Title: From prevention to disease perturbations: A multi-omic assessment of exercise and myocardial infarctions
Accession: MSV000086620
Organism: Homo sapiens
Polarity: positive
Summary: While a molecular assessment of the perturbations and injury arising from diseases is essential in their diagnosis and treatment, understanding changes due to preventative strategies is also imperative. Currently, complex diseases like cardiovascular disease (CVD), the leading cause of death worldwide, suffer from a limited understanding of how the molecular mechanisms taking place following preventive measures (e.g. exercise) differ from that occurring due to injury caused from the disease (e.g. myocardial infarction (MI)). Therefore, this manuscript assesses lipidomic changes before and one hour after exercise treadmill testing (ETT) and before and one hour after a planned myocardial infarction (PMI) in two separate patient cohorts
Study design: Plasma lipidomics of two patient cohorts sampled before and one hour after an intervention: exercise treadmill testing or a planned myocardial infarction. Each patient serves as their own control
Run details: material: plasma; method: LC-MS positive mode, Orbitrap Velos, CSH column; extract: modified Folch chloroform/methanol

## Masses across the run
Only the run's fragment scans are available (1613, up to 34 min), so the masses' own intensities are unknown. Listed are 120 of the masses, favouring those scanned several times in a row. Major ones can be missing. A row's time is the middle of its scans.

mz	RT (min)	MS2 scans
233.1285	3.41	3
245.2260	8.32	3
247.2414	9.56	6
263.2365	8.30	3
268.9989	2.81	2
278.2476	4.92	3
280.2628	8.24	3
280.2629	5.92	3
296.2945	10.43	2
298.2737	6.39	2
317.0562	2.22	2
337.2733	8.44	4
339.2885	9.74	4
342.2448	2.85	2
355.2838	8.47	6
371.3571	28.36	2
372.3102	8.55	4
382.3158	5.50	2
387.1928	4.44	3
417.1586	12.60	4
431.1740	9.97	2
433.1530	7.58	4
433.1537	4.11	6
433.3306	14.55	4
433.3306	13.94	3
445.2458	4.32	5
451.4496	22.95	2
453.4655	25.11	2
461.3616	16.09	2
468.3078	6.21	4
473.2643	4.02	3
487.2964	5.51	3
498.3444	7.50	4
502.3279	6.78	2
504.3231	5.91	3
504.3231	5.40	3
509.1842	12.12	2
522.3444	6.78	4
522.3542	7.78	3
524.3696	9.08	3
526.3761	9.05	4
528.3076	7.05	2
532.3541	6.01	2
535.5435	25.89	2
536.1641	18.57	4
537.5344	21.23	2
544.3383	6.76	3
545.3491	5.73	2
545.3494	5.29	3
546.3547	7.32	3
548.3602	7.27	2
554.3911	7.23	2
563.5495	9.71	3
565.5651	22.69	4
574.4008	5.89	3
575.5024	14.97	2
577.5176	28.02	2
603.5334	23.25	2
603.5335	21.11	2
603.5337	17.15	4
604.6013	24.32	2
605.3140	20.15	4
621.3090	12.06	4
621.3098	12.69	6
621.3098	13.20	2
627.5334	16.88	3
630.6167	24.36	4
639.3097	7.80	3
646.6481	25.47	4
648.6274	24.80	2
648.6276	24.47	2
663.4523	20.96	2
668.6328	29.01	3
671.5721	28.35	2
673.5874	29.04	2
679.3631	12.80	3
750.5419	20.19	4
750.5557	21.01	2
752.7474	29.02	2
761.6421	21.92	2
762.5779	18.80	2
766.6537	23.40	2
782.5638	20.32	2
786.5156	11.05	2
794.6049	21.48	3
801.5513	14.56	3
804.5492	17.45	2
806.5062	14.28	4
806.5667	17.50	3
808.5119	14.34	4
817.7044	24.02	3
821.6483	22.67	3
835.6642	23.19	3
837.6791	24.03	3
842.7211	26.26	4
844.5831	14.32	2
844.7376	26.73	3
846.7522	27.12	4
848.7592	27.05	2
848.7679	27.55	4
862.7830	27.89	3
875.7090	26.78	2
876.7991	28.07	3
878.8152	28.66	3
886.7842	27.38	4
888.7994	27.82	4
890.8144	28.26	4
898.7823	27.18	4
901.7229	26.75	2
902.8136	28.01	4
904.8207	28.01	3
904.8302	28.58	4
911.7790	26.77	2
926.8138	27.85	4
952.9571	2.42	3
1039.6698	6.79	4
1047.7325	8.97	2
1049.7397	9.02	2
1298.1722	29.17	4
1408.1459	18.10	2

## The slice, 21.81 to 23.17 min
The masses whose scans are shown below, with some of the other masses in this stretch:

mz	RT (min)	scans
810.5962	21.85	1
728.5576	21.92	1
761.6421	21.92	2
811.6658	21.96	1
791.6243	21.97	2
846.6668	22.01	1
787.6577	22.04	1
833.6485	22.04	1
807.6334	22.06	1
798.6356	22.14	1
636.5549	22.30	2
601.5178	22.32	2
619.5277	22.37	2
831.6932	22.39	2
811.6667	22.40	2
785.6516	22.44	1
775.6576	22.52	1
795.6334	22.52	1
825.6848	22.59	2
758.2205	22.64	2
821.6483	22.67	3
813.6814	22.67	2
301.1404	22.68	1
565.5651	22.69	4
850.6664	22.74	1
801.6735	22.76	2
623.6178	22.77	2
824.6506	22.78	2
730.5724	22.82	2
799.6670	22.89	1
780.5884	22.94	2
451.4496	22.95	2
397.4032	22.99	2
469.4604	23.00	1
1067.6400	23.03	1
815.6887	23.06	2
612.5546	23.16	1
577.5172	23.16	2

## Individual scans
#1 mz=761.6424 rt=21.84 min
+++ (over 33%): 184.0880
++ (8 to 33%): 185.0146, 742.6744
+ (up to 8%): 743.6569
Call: A weak lead: SM 38:1;O2, C43H87N2O6P, [M+H]+. The selected precursor is its M+2 isotope peak.

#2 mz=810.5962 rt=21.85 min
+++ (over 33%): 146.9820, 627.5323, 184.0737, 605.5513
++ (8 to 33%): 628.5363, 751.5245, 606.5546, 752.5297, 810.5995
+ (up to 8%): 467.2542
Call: Composition C44H86NNaO8P+; not identified further. This scan alone may not settle the call.
Fragment ions: 146.9820 C2H5NaO4P+; 467.2542 C23H41NaO6P+; 605.5513 C39H73O4+; 751.5245 C41H77NaO8P+ (loss of C3H9N); 810.5995 precursor

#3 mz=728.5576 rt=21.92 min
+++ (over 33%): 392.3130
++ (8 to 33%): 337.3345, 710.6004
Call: Ion formula probably C41H79NO7P+. This scan alone may not settle the call.

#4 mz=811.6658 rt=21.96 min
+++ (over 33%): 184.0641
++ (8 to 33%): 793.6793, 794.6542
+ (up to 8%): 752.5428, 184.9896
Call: Likely the lipid SM 42:3;O2 (C47H91N2O6P, [M+H]+). This scan alone may not settle the call.

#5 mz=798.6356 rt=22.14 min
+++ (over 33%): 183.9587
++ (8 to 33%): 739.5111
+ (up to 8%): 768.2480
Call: Ion formula probably C46H89NO7P+. Some main peaks are unassigned, so the spectrum may be mixed.

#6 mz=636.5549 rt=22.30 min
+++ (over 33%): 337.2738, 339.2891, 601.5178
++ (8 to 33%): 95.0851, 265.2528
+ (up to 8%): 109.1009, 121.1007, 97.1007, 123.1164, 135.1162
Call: Fragments are those of a diacylglycerol. Mass fits DG 18:1_18:2, C39H70O5, as [M+NH4]+.
Fragment ions: 95.0851 C7H11+; 97.1007 C7H13+; 109.1009 C8H13+; 121.1007 C9H13+; 123.1164 C9H15+; 135.1162 C10H15+; 265.2528 C18H33O+; 337.2738 C21H37O3+; 339.2891 C21H39O3+; 601.5178 C39H69O4+ (loss of H2O + NH3)

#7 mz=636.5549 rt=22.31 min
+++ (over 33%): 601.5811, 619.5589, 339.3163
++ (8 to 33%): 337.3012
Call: Reads as inorganic or metal-containing ion.

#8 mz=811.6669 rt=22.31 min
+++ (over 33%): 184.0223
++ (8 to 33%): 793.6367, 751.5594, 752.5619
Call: Ion formula probably C47H92N2O6P+. This scan alone may not settle the call.

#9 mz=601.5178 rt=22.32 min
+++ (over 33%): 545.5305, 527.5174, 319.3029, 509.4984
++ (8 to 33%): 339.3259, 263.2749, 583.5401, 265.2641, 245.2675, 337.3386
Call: Comes out with scan 6, and together they fit one molecule, C39H70O5, as [M+NH4]+ there and [M+H-H2O]+ here. The ion is then C39H69O4+.
Fragment ions: 339.3259 C22H43O2+; 527.5174 C37H67O+ (loss of C2H2O3); 545.5305 C37H69O2+ (loss of C2O2)

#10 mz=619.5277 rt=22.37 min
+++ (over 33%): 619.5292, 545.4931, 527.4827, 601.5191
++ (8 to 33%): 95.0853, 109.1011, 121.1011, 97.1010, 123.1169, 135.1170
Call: Ion C39H71O5+, likely [M+H]+ of C39H70O5; structure open.
Fragment ions: 95.0853 C7H11+; 97.1010 C7H13+; 109.1011 C8H13+; 121.1011 C9H13+; 123.1169 C9H15+; 135.1170 C10H15+; 527.4827 C36H63O2+ (loss of C3H8O3); 545.4931 C36H65O3+ (loss of C3H6O2); 601.5191 C39H69O4+ (loss of H2O); 619.5292 precursor

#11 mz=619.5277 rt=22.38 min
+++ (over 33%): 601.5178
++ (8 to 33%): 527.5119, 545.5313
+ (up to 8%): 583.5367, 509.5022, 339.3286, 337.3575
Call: Ion C39H71O5+, likely [M+H]+ of C39H70O5; structure open. Likely class: Glycerolipids.
Fragment ions: 545.5313 C37H69O2+ (loss of C2H2O3); 601.5178 C39H69O4+ (loss of H2O)

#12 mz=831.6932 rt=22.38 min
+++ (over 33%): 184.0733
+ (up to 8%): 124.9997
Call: Ion C47H96N2O7P+, likely [M+H]+ of C47H95N2O7P; structure open.
Fragment ions: 184.0733 C5H15NO4P+

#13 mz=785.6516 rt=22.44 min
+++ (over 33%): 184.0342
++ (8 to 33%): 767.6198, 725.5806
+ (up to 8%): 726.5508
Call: Composition C45H90N2O6P+; not identified further. This scan alone may not settle the call. Some main peaks are unassigned, so the spectrum may be mixed.

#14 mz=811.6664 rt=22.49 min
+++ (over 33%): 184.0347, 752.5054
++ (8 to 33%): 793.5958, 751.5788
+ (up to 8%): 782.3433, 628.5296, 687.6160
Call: Ion formula probably C47H92N2O6P+. This scan alone may not settle the call. Some main peaks are unassigned, so the spectrum may be mixed.

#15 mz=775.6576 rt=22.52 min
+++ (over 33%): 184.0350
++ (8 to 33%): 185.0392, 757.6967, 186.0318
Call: Ion formula probably C44H90N2O6P+. The selected precursor is its M+2 isotope peak.

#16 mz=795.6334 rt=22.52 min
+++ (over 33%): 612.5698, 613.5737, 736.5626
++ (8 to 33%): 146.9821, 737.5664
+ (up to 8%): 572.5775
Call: Ion C44H89N2NaO6P+, likely [M+Na]+ of C44H89N2O6P; structure open. Likely class: Sphingolipids.
Fragment ions: 146.9821 C2H5NaO4P+; 736.5626 C41H80NNaO6P+ (loss of C3H9N)

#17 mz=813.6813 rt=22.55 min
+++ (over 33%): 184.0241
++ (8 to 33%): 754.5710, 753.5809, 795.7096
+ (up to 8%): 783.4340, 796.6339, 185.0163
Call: Ion formula probably C47H94N2O6P+. This scan alone may not settle the call.

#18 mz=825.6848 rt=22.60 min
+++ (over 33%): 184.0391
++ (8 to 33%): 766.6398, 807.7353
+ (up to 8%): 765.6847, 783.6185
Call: Likely the lipid SM 43:3;O2 (C48H93N2O6P, [M+H]+). This scan alone may not settle the call.
Fragment ions: 184.0391 C11H6NO2+

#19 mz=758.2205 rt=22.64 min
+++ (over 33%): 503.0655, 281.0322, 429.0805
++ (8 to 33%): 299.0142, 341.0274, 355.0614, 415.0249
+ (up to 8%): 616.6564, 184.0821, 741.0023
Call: Reads as siloxane background ion. This scan alone may not settle the call.

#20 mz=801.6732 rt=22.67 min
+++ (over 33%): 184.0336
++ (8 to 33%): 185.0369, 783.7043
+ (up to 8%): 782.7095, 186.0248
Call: Ion formula probably C46H92N2O6P+. The selected precursor is its M+2 isotope peak.

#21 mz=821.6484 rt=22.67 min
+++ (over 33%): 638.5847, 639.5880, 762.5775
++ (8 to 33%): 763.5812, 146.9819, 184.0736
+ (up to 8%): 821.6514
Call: Ion C46H91N2NaO6P+, likely [M+Na]+ of C46H91N2O6P; structure open. Likely class: Sphingolipids.
Fragment ions: 146.9819 C2H5NaO4P+; 762.5775 C43H82NNaO6P+ (loss of C3H9N); 821.6514 precursor

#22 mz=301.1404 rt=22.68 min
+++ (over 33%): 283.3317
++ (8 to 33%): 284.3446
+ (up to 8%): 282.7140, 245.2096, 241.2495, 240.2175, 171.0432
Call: Ion formula probably C16H22NaO4+. This scan alone may not settle the call.

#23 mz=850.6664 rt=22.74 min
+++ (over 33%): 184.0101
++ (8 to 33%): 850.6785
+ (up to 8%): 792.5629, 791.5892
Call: Composition C50H93NO7P+; not identified further. This scan alone may not settle the call. Some main peaks are unassigned, so the spectrum may be mixed.

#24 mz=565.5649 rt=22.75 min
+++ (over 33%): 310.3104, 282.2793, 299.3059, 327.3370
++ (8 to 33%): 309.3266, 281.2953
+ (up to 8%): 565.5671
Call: Composition C36H73N2O2+; not identified further. Likely class: Fatty Acyls.
Fragment ions: 281.2953 C18H37N2+; 282.2793 C18H36NO+; 299.3059 C18H39N2O+; 309.3266 C20H41N2+; 310.3104 C20H40NO+; 327.3370 C20H43N2O+; 565.5671 precursor

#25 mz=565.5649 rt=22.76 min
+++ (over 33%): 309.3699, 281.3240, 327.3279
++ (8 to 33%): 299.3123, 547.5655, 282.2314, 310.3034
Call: Composition C36H73N2O2+; not identified further. This scan alone may not settle the call. Some main peaks are unassigned, so the spectrum may be mixed.

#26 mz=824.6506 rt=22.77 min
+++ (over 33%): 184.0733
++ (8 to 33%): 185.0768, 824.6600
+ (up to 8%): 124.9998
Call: ether phosphatidylcholine; PC O-40:4; C48H90NO7P; [M+H]+.
Fragment ions: 124.9998 C2H6O4P+; 184.0733 C5H15NO4P+; 824.6600 precursor

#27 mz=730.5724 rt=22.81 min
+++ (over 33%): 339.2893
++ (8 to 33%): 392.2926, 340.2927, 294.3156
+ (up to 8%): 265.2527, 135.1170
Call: Composition C41H81NO7P+; not identified further. Likely class: Glycerophospholipids.
Fragment ions: 294.3156 C20H40N+; 339.2893 C21H39O3+; 392.2926 C20H43NO4P+

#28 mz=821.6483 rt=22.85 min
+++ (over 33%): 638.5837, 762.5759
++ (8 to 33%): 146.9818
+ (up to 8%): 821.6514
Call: Ion C46H91N2NaO6P+, likely [M+Na]+ of C46H91N2O6P; structure open. Likely class: Sphingolipids.
Fragment ions: 146.9818 C2H5NaO4P+; 638.5837 C41H77NNaO2+; 762.5759 C43H82NNaO6P+ (loss of C3H9N); 821.6514 precursor

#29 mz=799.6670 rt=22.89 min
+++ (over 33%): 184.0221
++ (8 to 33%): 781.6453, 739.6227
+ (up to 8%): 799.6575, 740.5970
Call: Composition C46H92N2O6P+; not identified further. This scan alone may not settle the call. Some main peaks are unassigned, so the spectrum may be mixed.

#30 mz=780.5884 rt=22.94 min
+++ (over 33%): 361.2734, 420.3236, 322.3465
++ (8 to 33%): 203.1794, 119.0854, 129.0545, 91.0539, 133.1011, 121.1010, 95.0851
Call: Composition C45H83NO7P+; not identified further.
Fragment ions: 91.0539 C7H7+; 95.0851 C7H11+; 119.0854 C9H11+; 121.1010 C9H13+; 129.0545 C6H9O3+; 133.1011 C10H13+; 203.1794 C15H23+; 322.3465 C22H44N+; 361.2734 C23H37O3+; 420.3236 C22H47NO4P+

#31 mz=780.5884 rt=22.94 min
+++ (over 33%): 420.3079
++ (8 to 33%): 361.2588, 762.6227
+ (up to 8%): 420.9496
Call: Ion formula probably C45H83NO7P+.

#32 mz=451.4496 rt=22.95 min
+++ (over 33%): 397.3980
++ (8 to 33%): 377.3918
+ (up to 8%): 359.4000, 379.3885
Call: Ion formula probably C30H59O2+. This ion alone may not settle the call. Some main peaks are unassigned, so the spectrum may be mixed.

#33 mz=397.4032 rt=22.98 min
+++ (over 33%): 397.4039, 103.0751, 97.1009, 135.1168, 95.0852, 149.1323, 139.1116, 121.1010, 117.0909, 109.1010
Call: Ion formula probably C26H53O2+.
Fragment ions: 95.0852 C7H11+; 97.1009 C7H13+; 103.0751 C5H11O2+; 109.1010 C8H13+; 117.0909 C6H13O2+; 121.1010 C9H13+; 135.1168 C10H15+; 139.1116 C9H15O+; 149.1323 C11H17+; 397.4039 precursor

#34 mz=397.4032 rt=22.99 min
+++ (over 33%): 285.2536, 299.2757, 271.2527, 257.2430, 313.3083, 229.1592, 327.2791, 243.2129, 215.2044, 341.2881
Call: Ion formula probably C26H53O2+. This scan alone may not settle the call. Some main peaks are unassigned, so the spectrum may be mixed.

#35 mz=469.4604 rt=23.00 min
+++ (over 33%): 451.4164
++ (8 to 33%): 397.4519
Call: Composition C30H61O3+; not identified further. This scan alone may not settle the call. Some main peaks are unassigned, so the spectrum may be mixed.

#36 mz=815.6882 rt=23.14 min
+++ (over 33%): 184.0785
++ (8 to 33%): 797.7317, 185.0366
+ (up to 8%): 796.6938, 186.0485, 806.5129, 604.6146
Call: Ion formula probably C47H94N2O6P+. The selected precursor is its M+2 isotope peak.

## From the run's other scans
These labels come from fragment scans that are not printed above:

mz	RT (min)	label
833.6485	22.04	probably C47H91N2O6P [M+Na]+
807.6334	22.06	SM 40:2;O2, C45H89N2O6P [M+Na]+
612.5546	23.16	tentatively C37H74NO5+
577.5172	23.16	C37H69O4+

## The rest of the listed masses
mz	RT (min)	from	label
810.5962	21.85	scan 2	probably C44H86NNaO8P+
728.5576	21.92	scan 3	tentatively C41H79NO7P+
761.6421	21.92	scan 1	perhaps an isotope peak of C43H88N2O6P+
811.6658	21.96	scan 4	likely SM 42:3;O2, C47H91N2O6P [M+H]+
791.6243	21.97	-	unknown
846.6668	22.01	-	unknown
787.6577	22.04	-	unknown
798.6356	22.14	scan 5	tentatively C46H89NO7P+ (the spectrum may be mixed)
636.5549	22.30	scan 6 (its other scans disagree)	DG 18:1_18:2, C39H70O5 [M+NH4]+
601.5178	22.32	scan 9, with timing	probably [M+H-H2O]+ of the molecule that gives 636.5549 (DG 18:1_18:2)
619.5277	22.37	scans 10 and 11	probably C39H70O5 [M+H]+
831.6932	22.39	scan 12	probably C47H95N2O7P [M+H]+
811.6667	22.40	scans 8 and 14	tentatively C47H92N2O6P+
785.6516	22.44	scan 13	probably C45H90N2O6P+ (the spectrum may be mixed)
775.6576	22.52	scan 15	perhaps an isotope peak of C44H90N2O6P+
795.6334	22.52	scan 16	probably C44H89N2O6P [M+Na]+
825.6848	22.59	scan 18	likely SM 43:3;O2, C48H93N2O6P [M+H]+
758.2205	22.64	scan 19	probably a siloxane background ion
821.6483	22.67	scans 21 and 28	probably C46H91N2O6P [M+Na]+
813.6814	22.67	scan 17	tentatively C47H94N2O6P+
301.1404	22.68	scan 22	tentatively C16H22NaO4+
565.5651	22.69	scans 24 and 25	C36H73N2O2+
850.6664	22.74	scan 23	probably C50H93NO7P+ (the spectrum may be mixed)
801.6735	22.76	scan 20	perhaps an isotope peak of C46H92N2O6P+
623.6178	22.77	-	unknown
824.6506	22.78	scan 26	PC O-40:4, C48H90NO7P [M+H]+
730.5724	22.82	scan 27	C41H81NO7P+
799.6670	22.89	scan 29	probably C46H92N2O6P+ (the spectrum may be mixed)
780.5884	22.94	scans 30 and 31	C45H83NO7P+
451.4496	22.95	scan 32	tentatively C30H59O2+ (the spectrum may be mixed)
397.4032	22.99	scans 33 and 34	tentatively C26H53O2+
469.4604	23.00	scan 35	probably C30H61O3+ (the spectrum may be mixed)
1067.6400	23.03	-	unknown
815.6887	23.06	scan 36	perhaps an isotope peak of C47H94N2O6P+

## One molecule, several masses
- At 22.30 min, 2 masses probably come from one molecule, DG 18:1_18:2 (C39H70O5): 636.5549 [M+NH4]+ and 601.5178 [M+H-H2O]+.